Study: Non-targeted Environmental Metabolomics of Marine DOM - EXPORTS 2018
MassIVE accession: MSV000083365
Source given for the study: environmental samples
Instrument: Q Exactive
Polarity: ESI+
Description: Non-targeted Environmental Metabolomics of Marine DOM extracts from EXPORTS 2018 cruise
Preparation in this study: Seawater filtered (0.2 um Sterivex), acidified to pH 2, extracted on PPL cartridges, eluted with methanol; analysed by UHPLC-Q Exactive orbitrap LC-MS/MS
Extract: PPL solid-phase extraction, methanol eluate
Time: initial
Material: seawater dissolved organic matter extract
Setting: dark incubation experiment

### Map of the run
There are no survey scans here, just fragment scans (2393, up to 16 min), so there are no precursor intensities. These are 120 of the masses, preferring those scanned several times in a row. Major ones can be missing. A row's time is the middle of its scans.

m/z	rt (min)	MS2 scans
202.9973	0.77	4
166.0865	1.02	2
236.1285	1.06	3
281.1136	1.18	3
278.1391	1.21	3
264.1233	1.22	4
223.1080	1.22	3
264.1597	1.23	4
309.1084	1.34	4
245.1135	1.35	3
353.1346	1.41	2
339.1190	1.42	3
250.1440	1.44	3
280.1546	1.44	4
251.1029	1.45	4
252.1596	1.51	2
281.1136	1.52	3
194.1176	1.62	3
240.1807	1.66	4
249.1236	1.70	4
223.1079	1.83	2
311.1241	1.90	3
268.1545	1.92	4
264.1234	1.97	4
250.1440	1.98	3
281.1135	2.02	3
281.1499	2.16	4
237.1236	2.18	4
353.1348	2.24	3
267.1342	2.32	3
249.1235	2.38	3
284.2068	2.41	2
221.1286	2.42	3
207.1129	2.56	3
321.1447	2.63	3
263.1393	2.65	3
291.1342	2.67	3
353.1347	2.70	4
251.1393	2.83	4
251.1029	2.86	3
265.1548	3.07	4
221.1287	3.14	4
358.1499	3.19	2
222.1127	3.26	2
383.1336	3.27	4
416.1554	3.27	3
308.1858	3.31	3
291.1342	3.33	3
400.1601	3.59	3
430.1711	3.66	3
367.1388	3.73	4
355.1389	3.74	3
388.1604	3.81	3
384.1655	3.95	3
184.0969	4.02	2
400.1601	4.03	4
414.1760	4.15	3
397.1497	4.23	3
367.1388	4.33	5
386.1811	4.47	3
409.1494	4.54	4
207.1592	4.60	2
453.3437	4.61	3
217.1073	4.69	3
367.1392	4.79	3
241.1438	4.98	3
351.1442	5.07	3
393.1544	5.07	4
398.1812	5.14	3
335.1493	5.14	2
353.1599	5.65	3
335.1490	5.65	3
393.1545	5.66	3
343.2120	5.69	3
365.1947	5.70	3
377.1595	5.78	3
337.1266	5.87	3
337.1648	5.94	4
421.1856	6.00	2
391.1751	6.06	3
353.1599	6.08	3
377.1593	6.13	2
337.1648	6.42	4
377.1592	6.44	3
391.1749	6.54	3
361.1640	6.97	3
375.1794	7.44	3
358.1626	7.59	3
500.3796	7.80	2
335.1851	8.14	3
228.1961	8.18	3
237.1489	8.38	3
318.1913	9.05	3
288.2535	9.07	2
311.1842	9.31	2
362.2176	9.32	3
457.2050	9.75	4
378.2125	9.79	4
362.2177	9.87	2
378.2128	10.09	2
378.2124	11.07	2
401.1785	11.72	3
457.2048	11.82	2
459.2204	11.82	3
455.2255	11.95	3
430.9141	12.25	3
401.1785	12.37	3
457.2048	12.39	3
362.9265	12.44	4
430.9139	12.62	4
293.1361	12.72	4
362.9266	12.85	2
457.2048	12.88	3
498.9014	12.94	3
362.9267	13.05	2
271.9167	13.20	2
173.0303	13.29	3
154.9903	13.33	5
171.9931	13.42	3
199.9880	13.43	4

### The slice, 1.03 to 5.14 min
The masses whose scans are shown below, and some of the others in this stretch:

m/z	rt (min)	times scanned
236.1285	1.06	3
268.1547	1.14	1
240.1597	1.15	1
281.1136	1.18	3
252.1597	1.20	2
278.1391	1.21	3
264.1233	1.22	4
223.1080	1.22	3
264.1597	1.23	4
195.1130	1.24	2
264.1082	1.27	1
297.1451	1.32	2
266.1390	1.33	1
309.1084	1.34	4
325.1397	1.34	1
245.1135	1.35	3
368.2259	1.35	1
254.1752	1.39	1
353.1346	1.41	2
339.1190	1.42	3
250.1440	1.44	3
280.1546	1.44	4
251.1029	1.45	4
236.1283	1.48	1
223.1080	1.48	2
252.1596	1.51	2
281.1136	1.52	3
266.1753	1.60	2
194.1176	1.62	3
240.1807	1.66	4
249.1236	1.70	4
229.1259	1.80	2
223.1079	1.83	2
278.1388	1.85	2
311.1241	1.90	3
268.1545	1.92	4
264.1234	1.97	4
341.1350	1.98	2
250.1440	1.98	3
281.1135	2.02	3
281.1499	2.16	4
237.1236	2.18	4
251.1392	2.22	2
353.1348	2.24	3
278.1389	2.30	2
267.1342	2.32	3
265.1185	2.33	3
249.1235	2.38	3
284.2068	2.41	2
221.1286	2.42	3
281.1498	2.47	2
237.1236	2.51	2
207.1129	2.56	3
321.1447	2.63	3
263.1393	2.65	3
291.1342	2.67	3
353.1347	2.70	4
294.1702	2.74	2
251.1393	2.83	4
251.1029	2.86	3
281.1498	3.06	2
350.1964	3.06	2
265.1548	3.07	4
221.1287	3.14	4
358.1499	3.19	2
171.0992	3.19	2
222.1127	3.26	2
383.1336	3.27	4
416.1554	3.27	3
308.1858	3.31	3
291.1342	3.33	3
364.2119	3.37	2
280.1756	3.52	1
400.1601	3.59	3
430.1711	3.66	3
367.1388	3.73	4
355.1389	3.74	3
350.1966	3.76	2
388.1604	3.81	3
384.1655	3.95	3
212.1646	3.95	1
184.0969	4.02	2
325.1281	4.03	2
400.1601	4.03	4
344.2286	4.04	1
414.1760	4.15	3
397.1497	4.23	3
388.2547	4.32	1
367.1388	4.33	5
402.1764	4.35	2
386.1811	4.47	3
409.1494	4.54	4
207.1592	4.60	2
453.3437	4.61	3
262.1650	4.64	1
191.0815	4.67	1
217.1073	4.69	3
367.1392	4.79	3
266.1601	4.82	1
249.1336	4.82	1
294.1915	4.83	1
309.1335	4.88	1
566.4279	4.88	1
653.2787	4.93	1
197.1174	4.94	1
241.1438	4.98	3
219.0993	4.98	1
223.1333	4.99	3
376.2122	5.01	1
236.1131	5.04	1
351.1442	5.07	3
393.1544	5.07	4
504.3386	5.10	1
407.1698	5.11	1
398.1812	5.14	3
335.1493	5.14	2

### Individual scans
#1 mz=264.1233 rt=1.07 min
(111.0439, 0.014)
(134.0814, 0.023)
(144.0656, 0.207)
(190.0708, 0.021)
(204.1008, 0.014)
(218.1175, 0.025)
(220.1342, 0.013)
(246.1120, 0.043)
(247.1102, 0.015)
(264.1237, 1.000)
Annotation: Ion formula C14H18NO4+; adduct and structure open.
Peak assignments:
111.0439 C6H7O2+
134.0814 C5H12NO3+
144.0656 C6H10NO3+
218.1175 C13H16NO2+ loss of CH2O2
220.1342 C13H18NO2+ loss of CO2
246.1120 C14H16NO3+ loss of H2O
264.1237 C14H18NO4+ precursor

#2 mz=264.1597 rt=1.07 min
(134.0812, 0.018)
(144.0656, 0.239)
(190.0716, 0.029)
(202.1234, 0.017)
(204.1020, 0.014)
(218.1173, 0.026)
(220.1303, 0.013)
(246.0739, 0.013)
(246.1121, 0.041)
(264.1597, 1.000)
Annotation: Ion formula C15H22NO3+; adduct and structure open.
Peak assignments:
134.0812 C5H12NO3+
144.0656 C6H10NO3+
202.1234 C13H16NO+ loss of C2H6O2
204.1020 C12H14NO2+ loss of C3H8O
218.1173 C13H16NO2+ loss of C2H6O
264.1597 C15H22NO3+ precursor

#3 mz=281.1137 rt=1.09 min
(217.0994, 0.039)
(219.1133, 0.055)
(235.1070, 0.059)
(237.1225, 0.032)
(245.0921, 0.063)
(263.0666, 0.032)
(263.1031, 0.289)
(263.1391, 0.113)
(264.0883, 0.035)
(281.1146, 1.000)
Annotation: Ion formula C13H17N2O5+; adduct and structure open.
Peak assignments:
219.1133 C12H15N2O2+ loss of CH2O3
235.1070 C12H15N2O3+ loss of CH2O2
245.0921 C13H13N2O3+ loss of 2 H2O
263.1031 C13H15N2O4+ loss of H2O
281.1146 C13H17N2O5+ precursor

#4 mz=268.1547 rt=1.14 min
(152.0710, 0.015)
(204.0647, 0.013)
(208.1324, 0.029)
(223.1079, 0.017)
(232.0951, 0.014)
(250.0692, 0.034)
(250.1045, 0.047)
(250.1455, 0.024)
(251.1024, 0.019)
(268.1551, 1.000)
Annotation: Best ion formula, uncertain: C14H22NO4+. This scan alone may not settle the call.

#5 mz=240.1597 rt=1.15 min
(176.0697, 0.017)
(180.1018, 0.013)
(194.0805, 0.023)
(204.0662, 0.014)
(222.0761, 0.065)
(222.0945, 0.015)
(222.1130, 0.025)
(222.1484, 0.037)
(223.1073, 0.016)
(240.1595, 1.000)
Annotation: Best ion formula, uncertain: C13H22NO3+. This scan alone may not settle the call.

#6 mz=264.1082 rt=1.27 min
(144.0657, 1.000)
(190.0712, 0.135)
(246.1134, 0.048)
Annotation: C10H18NO7+; most likely C10H17NO7 as [M+H]+. No structure assigned.
Candidates for C10H17NO7 [M+H]+, with the chance of each:
CC(O)C(NC(CCCC(=O)O)C(=O)O)C(=O)O 0.10
2-acetamido-5-(2,3-dihydroxypropoxy)-5-oxopentanoic acid, CC(=O)NC(CCC(=O)OCC(O)CO)C(=O)O 0.08
other 0.82
Peak assignments:
144.0657 C6H10NO3+
190.0712 C7H12NO5+ loss of C3H6O2

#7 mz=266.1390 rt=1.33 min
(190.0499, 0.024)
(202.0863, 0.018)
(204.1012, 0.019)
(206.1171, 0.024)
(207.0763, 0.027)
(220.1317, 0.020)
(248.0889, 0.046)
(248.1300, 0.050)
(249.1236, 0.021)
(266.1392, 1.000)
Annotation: Best ion formula, uncertain: C14H20NO4+. This scan alone may not settle the call.
Peak assignments:
202.0863 C12H12NO2+
204.1012 C12H14NO2+ loss of C2H6O2
206.1171 C12H16NO2+ loss of C2H4O2
266.1392 C14H20NO4+ precursor

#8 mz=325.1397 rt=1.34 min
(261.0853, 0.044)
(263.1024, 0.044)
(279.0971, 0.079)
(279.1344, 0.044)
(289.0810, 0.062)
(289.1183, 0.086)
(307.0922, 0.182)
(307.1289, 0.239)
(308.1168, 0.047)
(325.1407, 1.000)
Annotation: C15H21N2O6+; most likely C15H20N2O6 as [M+H]+. No structure assigned.
Peak assignments:
263.1024 C13H15N2O4+ loss of C2H6O2
279.0971 C13H15N2O5+ loss of C2H6O
279.1344 C14H19N2O4+ loss of CH2O2
289.1183 C15H17N2O4+ loss of 2 H2O
307.1289 C15H19N2O5+ loss of H2O
325.1407 C15H21N2O6+ precursor

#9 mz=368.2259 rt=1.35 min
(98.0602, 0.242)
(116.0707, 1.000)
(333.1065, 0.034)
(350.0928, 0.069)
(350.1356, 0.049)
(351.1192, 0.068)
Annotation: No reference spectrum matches. Ranked ion formulas (unconfirmed): C20H34NO3S+ 0.54. The first would be C20H33NO3S as [M+H]+. If C20H34NO3S+: assigned ions: 116.0707 C5H10NO2+, 98.0602 C5H8NO+.

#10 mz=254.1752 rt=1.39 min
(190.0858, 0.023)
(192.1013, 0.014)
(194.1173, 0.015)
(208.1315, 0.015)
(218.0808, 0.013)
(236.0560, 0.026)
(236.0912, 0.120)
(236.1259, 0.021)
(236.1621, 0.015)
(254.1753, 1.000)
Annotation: Best ion formula, uncertain: C14H24NO3+. The call may need more than this one scan.

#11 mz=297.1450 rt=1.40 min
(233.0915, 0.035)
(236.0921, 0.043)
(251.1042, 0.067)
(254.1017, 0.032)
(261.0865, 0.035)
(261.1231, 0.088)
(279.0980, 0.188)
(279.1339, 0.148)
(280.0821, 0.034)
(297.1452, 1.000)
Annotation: Best ion formula, uncertain: C14H21N2O5+. This ion alone may not settle the call.
Peak assignments:
233.0915 C12H13N2O3+
236.0921 C12H14NO4+ loss of C2H7NO
254.1017 C12H16NO5+ loss of C2H5N
261.1231 C14H17N2O3+ loss of 2 H2O
279.1339 C14H19N2O4+ loss of H2O
297.1452 C14H21N2O5+ precursor

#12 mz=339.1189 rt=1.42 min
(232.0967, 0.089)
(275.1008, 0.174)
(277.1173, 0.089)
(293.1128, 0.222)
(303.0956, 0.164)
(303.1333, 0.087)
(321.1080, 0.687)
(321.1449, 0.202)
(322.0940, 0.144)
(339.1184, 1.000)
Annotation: C15H19N2O7+; most likely C15H18N2O7 as [M+H]+. No structure assigned.
Peak assignments:
232.0967 C13H14NO3+
275.1008 C11H17NO7+•
293.1128 C14H17N2O5+ loss of CH2O2
321.1080 C15H17N2O6+ loss of H2O
339.1184 C15H19N2O7+ precursor

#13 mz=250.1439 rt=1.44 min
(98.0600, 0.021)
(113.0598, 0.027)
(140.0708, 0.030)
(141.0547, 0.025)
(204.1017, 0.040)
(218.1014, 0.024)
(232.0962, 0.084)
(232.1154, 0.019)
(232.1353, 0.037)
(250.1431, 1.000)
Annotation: Ion formula C14H20NO3+; adduct and structure open. This scan alone may not settle the call.
Peak assignments:
98.0600 C5H8NO+
113.0598 C6H9O2+
140.0708 C7H10NO2+
141.0547 C7H9O3+
204.1017 C12H14NO2+ loss of C2H6O
250.1431 C14H20NO3+ precursor

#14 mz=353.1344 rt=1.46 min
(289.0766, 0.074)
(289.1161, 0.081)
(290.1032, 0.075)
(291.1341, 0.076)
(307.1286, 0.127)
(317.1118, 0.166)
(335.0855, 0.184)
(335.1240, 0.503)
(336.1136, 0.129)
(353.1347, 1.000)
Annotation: Best ion formula, uncertain: C16H21N2O7+.
Peak assignments:
289.1161 C12H19NO7+•
290.1032 C15H16NO5+ loss of CH5NO2
291.1341 C15H19N2O4+ loss of CH2O3
307.1286 C15H19N2O5+ loss of CH2O2
335.1240 C16H19N2O6+ loss of H2O
353.1347 C16H21N2O7+ precursor

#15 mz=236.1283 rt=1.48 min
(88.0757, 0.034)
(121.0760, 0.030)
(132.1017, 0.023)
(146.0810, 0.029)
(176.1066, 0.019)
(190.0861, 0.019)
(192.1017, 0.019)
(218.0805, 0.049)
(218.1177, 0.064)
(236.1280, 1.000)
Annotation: C13H18NO3+; most likely C13H17NO3 as [M+H]+. No structure assigned.
Peak assignments:
88.0757 C4H10NO+
132.1017 C6H14NO2+
146.0810 C6H12NO3+ loss of C7H6
176.1066 C11H14NO+ loss of C2H4O2
190.0861 C11H12NO2+ loss of C2H6O
192.1017 C11H14NO2+ loss of C2H4O
218.1177 C13H16NO2+ loss of H2O
236.1280 C13H18NO3+ precursor

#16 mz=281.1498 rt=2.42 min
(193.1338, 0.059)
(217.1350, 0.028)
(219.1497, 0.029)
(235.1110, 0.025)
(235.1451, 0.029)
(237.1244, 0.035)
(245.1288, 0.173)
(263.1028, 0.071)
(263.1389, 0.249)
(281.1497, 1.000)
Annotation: Ion formula C14H21N2O4+; adduct and structure open.
Peak assignments:
193.1338 C11H17N2O+ loss of C3H4O3
219.1497 C13H19N2O+ loss of CH2O3
235.1451 C13H19N2O2+ loss of CH2O2
237.1244 C12H17N2O3+ loss of C2H4O
245.1288 C14H17N2O2+ loss of 2 H2O
263.1389 C14H19N2O3+ loss of H2O
281.1497 C14H21N2O4+ precursor

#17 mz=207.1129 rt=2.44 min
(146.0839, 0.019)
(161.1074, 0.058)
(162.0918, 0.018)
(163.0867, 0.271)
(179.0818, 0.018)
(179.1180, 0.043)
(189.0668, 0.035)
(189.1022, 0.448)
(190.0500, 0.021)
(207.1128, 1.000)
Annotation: Ion formula C11H15N2O2+; adduct and structure open.
Peak assignments:
161.1074 C10H13N2+ loss of CH2O2
163.0867 C9H11N2O+ loss of C2H4O
179.0818 C9H11N2O2+ loss of C2H4
179.1180 C10H15N2O+ loss of CO
189.1022 C11H13N2O+ loss of H2O
207.1128 C11H15N2O2+ precursor

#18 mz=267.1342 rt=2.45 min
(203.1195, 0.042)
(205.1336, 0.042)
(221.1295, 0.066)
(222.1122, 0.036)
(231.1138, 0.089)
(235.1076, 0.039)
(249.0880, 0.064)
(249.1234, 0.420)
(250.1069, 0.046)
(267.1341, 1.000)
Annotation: Ion formula C13H19N2O4+; adduct and structure open.
Peak assignments:
205.1336 C12H17N2O+ loss of CH2O3
221.1295 C12H17N2O2+ loss of CH2O2
222.1122 C12H16NO3+ loss of CH3NO
231.1138 C13H15N2O2+ loss of 2 H2O
235.1076 C12H15N2O3+ loss of CH4O
249.1234 C13H17N2O3+ loss of H2O
250.1069 C13H16NO4+ loss of NH3
267.1341 C13H19N2O4+ precursor

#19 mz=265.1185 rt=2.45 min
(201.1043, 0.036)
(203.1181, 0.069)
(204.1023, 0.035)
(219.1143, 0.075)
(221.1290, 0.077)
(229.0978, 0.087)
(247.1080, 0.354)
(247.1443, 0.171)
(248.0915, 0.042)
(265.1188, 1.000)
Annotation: Ion formula C13H17N2O4+; adduct and structure open.
Peak assignments:
203.1181 C12H15N2O+ loss of CH2O3
204.1023 C12H14NO2+ loss of CH3NO2
221.1290 C12H17N2O2+ loss of CO2
229.0978 C13H13N2O2+ loss of 2 H2O
247.1080 C13H15N2O3+ loss of H2O
248.0915 C13H14NO4+ loss of NH3
265.1188 C13H17N2O4+ precursor

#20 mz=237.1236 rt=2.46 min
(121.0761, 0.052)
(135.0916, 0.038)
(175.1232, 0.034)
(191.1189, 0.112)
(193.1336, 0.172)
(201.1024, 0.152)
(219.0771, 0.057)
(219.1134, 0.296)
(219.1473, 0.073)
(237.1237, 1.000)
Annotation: C12H17N2O3+; most likely C12H16N2O3 as [M+H]+. No structure assigned.
Peak assignments:
121.0761 C7H9N2+
135.0916 C8H11N2+
175.1232 C11H15N2+ loss of CH2O3
191.1189 C11H15N2O+ loss of CH2O2
193.1336 C11H17N2O+ loss of CO2
201.1024 C12H13N2O+ loss of 2 H2O
219.1134 C12H15N2O2+ loss of H2O
237.1237 C12H17N2O3+ precursor

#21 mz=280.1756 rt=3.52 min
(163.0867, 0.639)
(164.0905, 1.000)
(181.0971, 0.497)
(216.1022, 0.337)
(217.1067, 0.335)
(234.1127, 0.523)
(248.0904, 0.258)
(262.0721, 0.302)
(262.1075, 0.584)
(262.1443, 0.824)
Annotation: Best ion formula, uncertain: C12H26NO6+. The call may need more than this one scan.

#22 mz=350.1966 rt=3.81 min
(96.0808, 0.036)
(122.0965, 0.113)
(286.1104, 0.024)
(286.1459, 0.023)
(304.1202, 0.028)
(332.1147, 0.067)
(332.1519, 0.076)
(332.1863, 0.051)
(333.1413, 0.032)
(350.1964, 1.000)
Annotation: Best ion formula, uncertain: C19H28NO5+.
Peak assignments:
96.0808 C6H10N+
122.0965 C8H12N+
332.1863 C19H26NO4+ loss of H2O
350.1964 C19H28NO5+ precursor

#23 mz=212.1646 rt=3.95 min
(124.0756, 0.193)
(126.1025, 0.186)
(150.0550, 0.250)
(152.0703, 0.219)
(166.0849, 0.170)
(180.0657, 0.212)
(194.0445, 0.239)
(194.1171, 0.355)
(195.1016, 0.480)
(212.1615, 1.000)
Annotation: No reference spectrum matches. No confident formula. Fragments with one fitting formula: 124.0756 C7H10NO+.

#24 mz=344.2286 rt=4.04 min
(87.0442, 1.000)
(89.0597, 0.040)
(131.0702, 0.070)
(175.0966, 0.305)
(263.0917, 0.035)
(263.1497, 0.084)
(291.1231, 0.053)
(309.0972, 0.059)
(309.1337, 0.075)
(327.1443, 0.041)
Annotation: [M+NH4]+ of C14H30O8; best candidate, uncertain: heptaethylene glycol, OCCOCCOCCOCCOCCOCCOCCO.
Candidates for C14H30O8 [M+NH4]+, with the chance of each:
heptaethylene glycol, OCCOCCOCCOCCOCCOCCOCCO 0.69
other 0.31
Peak assignments:
87.0442 C4H7O2+
89.0597 C4H9O2+
131.0702 C6H11O3+
175.0966 C8H15O4+
263.1497 C12H23O6+

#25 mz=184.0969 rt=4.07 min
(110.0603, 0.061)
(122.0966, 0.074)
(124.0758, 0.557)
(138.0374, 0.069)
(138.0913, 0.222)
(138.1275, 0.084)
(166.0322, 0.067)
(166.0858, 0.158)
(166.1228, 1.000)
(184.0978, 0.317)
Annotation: Ion formula C9H14NO3+; adduct and structure open.

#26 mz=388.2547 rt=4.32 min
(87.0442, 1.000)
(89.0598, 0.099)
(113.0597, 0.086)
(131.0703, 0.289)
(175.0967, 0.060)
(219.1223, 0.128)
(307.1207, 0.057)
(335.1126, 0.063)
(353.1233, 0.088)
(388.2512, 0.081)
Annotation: [M+NH4]+ of C16H34O9; best candidate, uncertain: Octaethylene glycol, OCCOCCOCCOCCOCCOCCOCCOCCO.
Candidates for C16H34O9 [M+NH4]+, with the chance of each:
Octaethylene glycol, OCCOCCOCCOCCOCCOCCOCCOCCO 0.56
other 0.44
Peak assignments:
87.0442 C4H7O2+
89.0598 C4H9O2+
113.0597 C6H9O2+
131.0703 C6H11O3+
175.0967 C8H15O4+
388.2512 C16H38NO9+ precursor

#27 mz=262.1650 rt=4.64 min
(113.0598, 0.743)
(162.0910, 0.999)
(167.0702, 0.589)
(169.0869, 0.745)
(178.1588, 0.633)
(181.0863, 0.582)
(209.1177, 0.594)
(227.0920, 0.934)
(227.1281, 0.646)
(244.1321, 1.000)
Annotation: Ion formula C12H24NO5+; adduct and structure open. This scan alone may not settle the call.
Peak assignments:
113.0598 C6H9O2+
162.0910 C10H12NO+
167.0702 C9H11O3+
169.0869 C9H13O3+
181.0863 C10H13O3+
209.1177 C12H17O3+ loss of 2 H2O + NH3
227.1281 C12H19O4+ loss of H2O + NH3

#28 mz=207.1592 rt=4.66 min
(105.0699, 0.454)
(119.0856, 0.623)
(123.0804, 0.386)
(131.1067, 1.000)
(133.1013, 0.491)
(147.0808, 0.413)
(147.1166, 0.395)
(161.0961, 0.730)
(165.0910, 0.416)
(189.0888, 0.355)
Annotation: C10H23O4+; most likely C10H22O4 as [M+H]+. No structure assigned.

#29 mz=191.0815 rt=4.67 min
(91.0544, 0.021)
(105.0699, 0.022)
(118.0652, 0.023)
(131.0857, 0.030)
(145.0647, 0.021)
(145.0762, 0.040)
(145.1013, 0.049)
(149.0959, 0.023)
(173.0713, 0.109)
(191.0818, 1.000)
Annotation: C10H11N2O2+; most likely C10H10N2O2 as [M+H]+. No structure assigned.
Peak assignments:
91.0544 C7H7+
105.0699 C8H9+ loss of C2H2N2O2
118.0652 C8H8N+ loss of C2H3NO2
145.0762 C9H9N2+ loss of CH2O2
173.0713 C10H9N2O+ loss of H2O
191.0818 C10H11N2O2+ precursor

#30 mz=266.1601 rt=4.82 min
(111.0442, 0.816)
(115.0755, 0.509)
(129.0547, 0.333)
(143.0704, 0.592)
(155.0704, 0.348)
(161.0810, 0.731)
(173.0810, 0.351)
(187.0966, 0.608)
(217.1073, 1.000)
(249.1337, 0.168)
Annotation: C11H24NO6+; most likely C11H20O6 as [M+NH4]+. No structure assigned.
Candidates for C11H20O6 [M+NH4]+, with the chance of each:
6-O-[2-(2-hydroxyethoxy)ethyl] 1-O-methyl hexanedioate, COC(=O)CCCCC(=O)OCCOCCO (in silico) 0.15
O=C(O)CCCCCC(=O)OCCOCCO (in silico) 0.03
other 0.82
Peak assignments:
111.0442 C6H7O2+
115.0755 C6H11O2+
129.0547 C6H9O3+
143.0704 C7H11O3+
155.0704 C8H11O3+
161.0810 C7H13O4+
173.0810 C8H13O4+
187.0966 C9H15O4+
217.1073 C10H17O5+
249.1337 C11H21O6+ loss of NH3

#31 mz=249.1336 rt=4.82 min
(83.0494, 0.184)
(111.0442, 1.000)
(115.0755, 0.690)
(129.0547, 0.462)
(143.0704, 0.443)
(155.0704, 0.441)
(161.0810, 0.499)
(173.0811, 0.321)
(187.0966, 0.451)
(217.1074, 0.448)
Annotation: Comes out with scan 30, and the two masses fit one molecule, C11H20O6, as [M+NH4]+ there and [M+H]+ here. The ion is then C11H21O6+.
Peak assignments:
83.0494 C5H7O+
111.0442 C6H7O2+
115.0755 C6H11O2+
129.0547 C6H9O3+
143.0704 C7H11O3+
155.0704 C8H11O3+
161.0810 C7H13O4+ loss of C4H8O2
173.0811 C8H13O4+ loss of C3H8O2
187.0966 C9H15O4+ loss of C2H6O2
217.1074 C10H17O5+ loss of CH4O

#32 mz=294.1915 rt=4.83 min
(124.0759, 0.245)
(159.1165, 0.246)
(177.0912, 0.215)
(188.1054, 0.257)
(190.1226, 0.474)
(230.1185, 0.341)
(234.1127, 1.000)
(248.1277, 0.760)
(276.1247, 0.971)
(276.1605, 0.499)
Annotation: Best ion formula, uncertain: C13H28NO6+. The call may need more than this one scan.

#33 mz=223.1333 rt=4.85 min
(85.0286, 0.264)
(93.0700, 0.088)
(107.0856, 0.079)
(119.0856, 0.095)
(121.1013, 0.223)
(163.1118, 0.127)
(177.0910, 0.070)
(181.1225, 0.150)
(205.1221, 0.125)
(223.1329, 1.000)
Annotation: C13H19O3+; most likely C13H18O3 as [M+H]+. No structure assigned.
Peak assignments:
85.0286 C4H5O2+
93.0700 C7H9+
107.0856 C8H11+
119.0856 C9H11+
121.1013 C9H13+
163.1118 C11H15O+ loss of C2H4O2
177.0910 C11H13O2+ loss of C2H6O
181.1225 C11H17O2+ loss of C2H2O
205.1221 C13H17O2+ loss of H2O
223.1329 C13H19O3+ precursor

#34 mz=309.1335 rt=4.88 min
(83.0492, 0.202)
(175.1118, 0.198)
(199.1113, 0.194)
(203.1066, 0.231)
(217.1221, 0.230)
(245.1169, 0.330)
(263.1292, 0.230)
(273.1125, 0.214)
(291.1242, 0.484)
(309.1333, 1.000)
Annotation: C16H21O6+; most likely C16H20O6 as [M+H]+. No structure assigned.
Peak assignments:
83.0492 C5H7O+
175.1118 C12H15O+
199.1113 C14H15O+
203.1066 C13H15O2+
217.1221 C14H17O2+ loss of C2H4O4
245.1169 C15H17O3+ loss of CH2O2 + H2O
273.1125 C16H17O4+ loss of 2 H2O
309.1333 C16H21O6+ precursor

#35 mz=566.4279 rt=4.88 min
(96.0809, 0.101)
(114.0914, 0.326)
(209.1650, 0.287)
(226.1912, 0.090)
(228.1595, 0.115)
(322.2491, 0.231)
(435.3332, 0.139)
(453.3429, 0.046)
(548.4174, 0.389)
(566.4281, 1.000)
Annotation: [M+H]+ of C30H55N5O5; best candidate, uncertain: O=C1CCCCCNC(=O)CCCCCNC(=O)CCCCCNC(=O)CCCCCNC(=O)CCCCCN1.
Candidates for C30H55N5O5 [M+H]+, with the chance of each:
O=C1CCCCCNC(=O)CCCCCNC(=O)CCCCCNC(=O)CCCCCNC(=O)CCCCCN1 0.58
other 0.42
Peak assignments:
96.0809 C6H10N+
114.0914 C6H12NO+
209.1650 C12H21N2O+
226.1912 C12H24N3O+
228.1595 C12H22NO3+
322.2491 C18H32N3O2+
435.3332 C24H43N4O3+
453.3429 C24H45N4O4+
548.4174 C30H54N5O4+ loss of H2O
566.4281 C30H56N5O5+ precursor

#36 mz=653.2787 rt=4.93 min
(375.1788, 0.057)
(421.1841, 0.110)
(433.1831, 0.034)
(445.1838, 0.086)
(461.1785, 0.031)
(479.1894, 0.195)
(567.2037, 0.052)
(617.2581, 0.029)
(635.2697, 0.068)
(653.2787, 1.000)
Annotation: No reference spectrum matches. Ranked ion formulas (unconfirmed): C25H50O17P+ 0.53; C30H46NaO14+ 0.40. The first would be C25H49O17P as [M+H]+. If C25H50O17P+: assigned ions: 635.2697 C25H48O16P+, 617.2581 C25H46O15P+, 567.2037 C20H40O16P+, 479.1894 C17H36O13P+, 461.1785 C17H34O12P+, 445.1838 C17H34O11P+, 433.1831 C16H34O11P+, 421.1841 C15H34O11P+, 375.1788 C14H32O9P+. Mass differences fit 2 H2O to 617.2581.

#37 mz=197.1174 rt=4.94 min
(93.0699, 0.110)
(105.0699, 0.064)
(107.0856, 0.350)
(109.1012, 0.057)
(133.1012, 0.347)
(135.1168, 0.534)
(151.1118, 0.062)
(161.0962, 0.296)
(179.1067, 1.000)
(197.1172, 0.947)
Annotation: Neutral formula C11H16O3 ([M+H]+); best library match Loliolide, SMILES O1C(=O)C=C2C(C)(C)CC(O)CC12C.
Peak assignments:
93.0699 C7H9+
105.0699 C8H9+ loss of C3H8O3
107.0856 C8H11+ loss of C3H6O3
109.1012 C8H13+ loss of C3H4O3
133.1012 C10H13+ loss of CH2O2 + H2O
135.1168 C10H15+ loss of CH2O3
151.1118 C10H15O+ loss of CH2O2
161.0962 C11H13O+ loss of 2 H2O
179.1067 C11H15O2+ loss of H2O
197.1172 C11H17O3+ precursor

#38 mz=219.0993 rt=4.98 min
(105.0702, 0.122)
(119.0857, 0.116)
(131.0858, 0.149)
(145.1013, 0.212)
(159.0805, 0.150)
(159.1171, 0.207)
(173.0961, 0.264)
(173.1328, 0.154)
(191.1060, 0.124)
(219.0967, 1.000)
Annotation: Comes out with scan 37, and together they fit one molecule, C11H16O3, as [M+H]+ there and [M+Na]+ here. From this scan alone: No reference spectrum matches. No confident formula. Fragments with one fitting formula: 119.0857 C9H11+, 105.0702 C8H9+.

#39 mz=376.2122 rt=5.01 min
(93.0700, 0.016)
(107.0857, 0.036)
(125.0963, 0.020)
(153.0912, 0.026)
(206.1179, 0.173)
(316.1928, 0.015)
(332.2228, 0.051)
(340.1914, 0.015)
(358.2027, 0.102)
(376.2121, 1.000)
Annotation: Ion formula C21H30NO5+; adduct and structure open.
Peak assignments:
93.0700 C7H9+
107.0857 C8H11+
125.0963 C8H13O+
153.0912 C9H13O2+
206.1179 C12H16NO2+
332.2228 C20H30NO3+ loss of CO2
340.1914 C21H26NO3+ loss of 2 H2O
376.2121 C21H30NO5+ precursor

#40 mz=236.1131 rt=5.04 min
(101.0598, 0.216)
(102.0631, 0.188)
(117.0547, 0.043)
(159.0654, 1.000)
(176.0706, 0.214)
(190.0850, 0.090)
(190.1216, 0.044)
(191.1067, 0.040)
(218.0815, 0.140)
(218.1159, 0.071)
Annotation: [M+NH4]+ of C9H14O6, probably triacetin, CC(=O)OCC(COC(C)=O)OC(C)=O. This scan alone may not settle the call.
Candidates for C9H14O6 [M+NH4]+, with the chance of each:
triacetin, CC(=O)OCC(COC(C)=O)OC(C)=O 0.76
1,1-diacetyloxypropan-2-yl acetate, CC(=O)OC(C)C(OC(C)=O)OC(C)=O 0.04
other 0.20
Peak assignments:
101.0598 C5H9O2+
117.0547 C5H9O3+
159.0654 C7H11O4+ loss of C2H7NO2

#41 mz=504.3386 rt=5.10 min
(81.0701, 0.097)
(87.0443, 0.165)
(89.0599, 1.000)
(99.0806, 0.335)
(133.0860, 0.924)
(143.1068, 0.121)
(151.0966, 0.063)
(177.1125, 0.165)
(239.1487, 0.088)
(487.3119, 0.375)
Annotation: C22H50NO11+; most likely C22H46O11 as [M+NH4]+. No structure assigned. Class: Organooxygen compounds.
Peak assignments:
81.0701 C6H9+
87.0443 C4H7O2+
89.0599 C4H9O2+
99.0806 C6H11O+
133.0860 C6H13O3+
143.1068 C8H15O2+
151.0966 C6H15O4+
177.1125 C8H17O4+
239.1487 C10H23O6+
487.3119 C22H47O11+ loss of NH3

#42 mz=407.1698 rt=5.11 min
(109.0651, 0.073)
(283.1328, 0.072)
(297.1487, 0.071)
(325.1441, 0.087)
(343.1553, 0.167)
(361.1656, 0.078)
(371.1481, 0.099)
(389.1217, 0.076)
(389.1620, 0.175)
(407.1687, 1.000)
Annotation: C21H27O8+; most likely C21H26O8 as [M+H]+. No structure assigned.
Peak assignments:
109.0651 C7H9O+
283.1328 C18H19O3+
297.1487 C19H21O3+
325.1441 C20H21O4+
361.1656 C20H25O6+ loss of CH2O2
407.1687 C21H27O8+ precursor

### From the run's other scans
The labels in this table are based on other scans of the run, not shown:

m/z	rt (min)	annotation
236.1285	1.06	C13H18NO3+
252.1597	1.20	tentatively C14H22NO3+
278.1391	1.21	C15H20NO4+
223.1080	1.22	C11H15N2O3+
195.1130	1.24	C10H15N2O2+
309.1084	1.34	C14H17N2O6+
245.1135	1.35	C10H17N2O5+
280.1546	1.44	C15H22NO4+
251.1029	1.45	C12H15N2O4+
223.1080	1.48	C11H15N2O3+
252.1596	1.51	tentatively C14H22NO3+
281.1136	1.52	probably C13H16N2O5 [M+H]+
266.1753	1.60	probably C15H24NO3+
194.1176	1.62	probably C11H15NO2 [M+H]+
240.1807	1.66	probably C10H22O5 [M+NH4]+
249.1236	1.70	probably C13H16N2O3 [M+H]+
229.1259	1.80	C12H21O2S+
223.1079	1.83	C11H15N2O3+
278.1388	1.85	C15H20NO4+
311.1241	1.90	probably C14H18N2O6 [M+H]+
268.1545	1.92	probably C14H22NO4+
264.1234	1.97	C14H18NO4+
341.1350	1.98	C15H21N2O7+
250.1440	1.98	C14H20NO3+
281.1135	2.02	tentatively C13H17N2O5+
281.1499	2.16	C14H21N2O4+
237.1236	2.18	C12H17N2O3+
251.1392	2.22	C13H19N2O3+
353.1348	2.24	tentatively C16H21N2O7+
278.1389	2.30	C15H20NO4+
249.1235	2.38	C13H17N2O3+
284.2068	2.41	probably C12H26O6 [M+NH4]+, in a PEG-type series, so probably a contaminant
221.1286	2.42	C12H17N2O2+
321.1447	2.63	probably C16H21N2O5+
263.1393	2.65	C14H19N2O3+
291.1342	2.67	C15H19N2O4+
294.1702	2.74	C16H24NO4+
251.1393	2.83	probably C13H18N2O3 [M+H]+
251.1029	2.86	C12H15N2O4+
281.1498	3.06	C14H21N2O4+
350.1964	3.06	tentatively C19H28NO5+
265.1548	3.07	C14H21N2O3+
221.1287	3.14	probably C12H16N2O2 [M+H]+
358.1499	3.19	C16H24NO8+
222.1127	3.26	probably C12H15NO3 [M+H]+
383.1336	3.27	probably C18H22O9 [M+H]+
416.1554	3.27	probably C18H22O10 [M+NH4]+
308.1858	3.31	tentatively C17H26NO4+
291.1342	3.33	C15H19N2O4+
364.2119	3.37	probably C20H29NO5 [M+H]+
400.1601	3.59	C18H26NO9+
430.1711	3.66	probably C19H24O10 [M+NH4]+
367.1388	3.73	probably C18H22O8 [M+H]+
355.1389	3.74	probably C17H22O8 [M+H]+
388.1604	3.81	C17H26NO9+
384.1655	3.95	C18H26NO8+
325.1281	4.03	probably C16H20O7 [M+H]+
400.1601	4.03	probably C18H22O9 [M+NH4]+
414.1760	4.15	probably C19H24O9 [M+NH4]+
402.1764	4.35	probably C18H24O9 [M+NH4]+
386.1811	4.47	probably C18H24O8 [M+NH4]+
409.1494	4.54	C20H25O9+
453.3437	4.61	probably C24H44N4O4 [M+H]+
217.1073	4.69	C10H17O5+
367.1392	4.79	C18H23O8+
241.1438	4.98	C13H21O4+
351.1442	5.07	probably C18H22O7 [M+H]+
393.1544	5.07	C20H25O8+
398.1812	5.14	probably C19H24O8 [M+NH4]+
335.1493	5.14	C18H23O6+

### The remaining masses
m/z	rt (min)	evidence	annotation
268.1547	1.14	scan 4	tentatively C14H22NO4+
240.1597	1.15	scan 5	tentatively C13H22NO3+
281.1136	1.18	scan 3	C13H17N2O5+
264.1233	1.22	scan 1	C14H18NO4+
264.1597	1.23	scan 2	C15H22NO3+
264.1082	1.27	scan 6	probably C10H17NO7 [M+H]+
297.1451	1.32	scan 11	tentatively C14H21N2O5+
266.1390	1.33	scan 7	tentatively C14H20NO4+
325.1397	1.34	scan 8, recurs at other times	probably C15H20N2O6 [M+H]+ (perhaps background, or a peak's tail)
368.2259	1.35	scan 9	unknown
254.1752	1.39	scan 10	tentatively C14H24NO3+
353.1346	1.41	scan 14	tentatively C16H21N2O7+
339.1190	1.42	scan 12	probably C15H18N2O7 [M+H]+
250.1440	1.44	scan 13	probably C14H20NO3+
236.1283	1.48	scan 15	probably C13H17NO3 [M+H]+
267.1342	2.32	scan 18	C13H19N2O4+
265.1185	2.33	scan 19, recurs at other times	C13H17N2O4+ (perhaps background, or a peak's tail)
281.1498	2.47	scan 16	C14H21N2O4+
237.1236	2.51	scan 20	probably C12H16N2O3 [M+H]+
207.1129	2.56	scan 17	C11H15N2O2+
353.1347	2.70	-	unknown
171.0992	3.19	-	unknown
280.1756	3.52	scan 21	tentatively C12H26NO6+
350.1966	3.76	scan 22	tentatively C19H28NO5+
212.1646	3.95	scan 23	unknown
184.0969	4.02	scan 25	probably C9H14NO3+
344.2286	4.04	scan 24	tentatively heptaethylene glycol, C14H30O8 [M+NH4]+, usually a lab contaminant
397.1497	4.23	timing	probably [M+H]+ of the molecule that gives 414.1760 (C19H24O9)
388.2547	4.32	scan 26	tentatively Octaethylene glycol, C16H34O9 [M+NH4]+, usually a lab contaminant
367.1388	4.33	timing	probably [M+H-H2O]+ of the molecule that gives 402.1764 (C18H24O9)
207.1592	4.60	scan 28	probably C10H22O4 [M+H]+
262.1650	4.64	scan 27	probably C12H24NO5+
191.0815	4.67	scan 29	probably C10H10N2O2 [M+H]+
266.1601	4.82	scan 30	probably C11H20O6 [M+NH4]+
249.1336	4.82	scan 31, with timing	probably [M+H]+ of the molecule that gives 266.1601 (C11H20O6)
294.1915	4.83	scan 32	tentatively C13H28NO6+
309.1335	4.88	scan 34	probably C16H20O6 [M+H]+
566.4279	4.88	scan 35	tentatively O=C1CCCCCNC(=O)CCCCCNC(=O)CCCCCNC(=O)CCCCCNC(=O)CCCCCN1, C30H55N5O5 [M+H]+, usually a lab contaminant
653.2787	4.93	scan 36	unknown
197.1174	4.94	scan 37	putatively Loliolide, C11H16O3 [M+H]+
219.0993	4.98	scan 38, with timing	probably [M+Na]+ of the molecule that gives 197.1174 (putatively Loliolide)
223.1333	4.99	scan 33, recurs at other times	probably C13H18O3 [M+H]+ (perhaps background, or a peak's tail)
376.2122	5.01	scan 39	C21H30NO5+
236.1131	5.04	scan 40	likely triacetin, C9H14O6 [M+NH4]+
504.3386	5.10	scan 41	probably C22H46O11 [M+NH4]+
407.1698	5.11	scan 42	probably C21H26O8 [M+H]+

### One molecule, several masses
- At 4.15 min, 2 masses probably come from one molecule, C19H24O9: 414.1760 [M+NH4]+ and 397.1497 [M+H]+.
- At 4.35 min, 2 masses probably come from one molecule, C18H24O9: 402.1764 [M+NH4]+ and 367.1388 [M+H-H2O]+.
- At 4.82 min, 2 masses probably come from one molecule, C11H20O6: 266.1601 [M+NH4]+ and 249.1336 [M+H]+.
- At 4.94 min, 2 masses probably come from one molecule, putatively Loliolide (C11H16O3): 197.1174 [M+H]+ and 219.0993 [M+Na]+.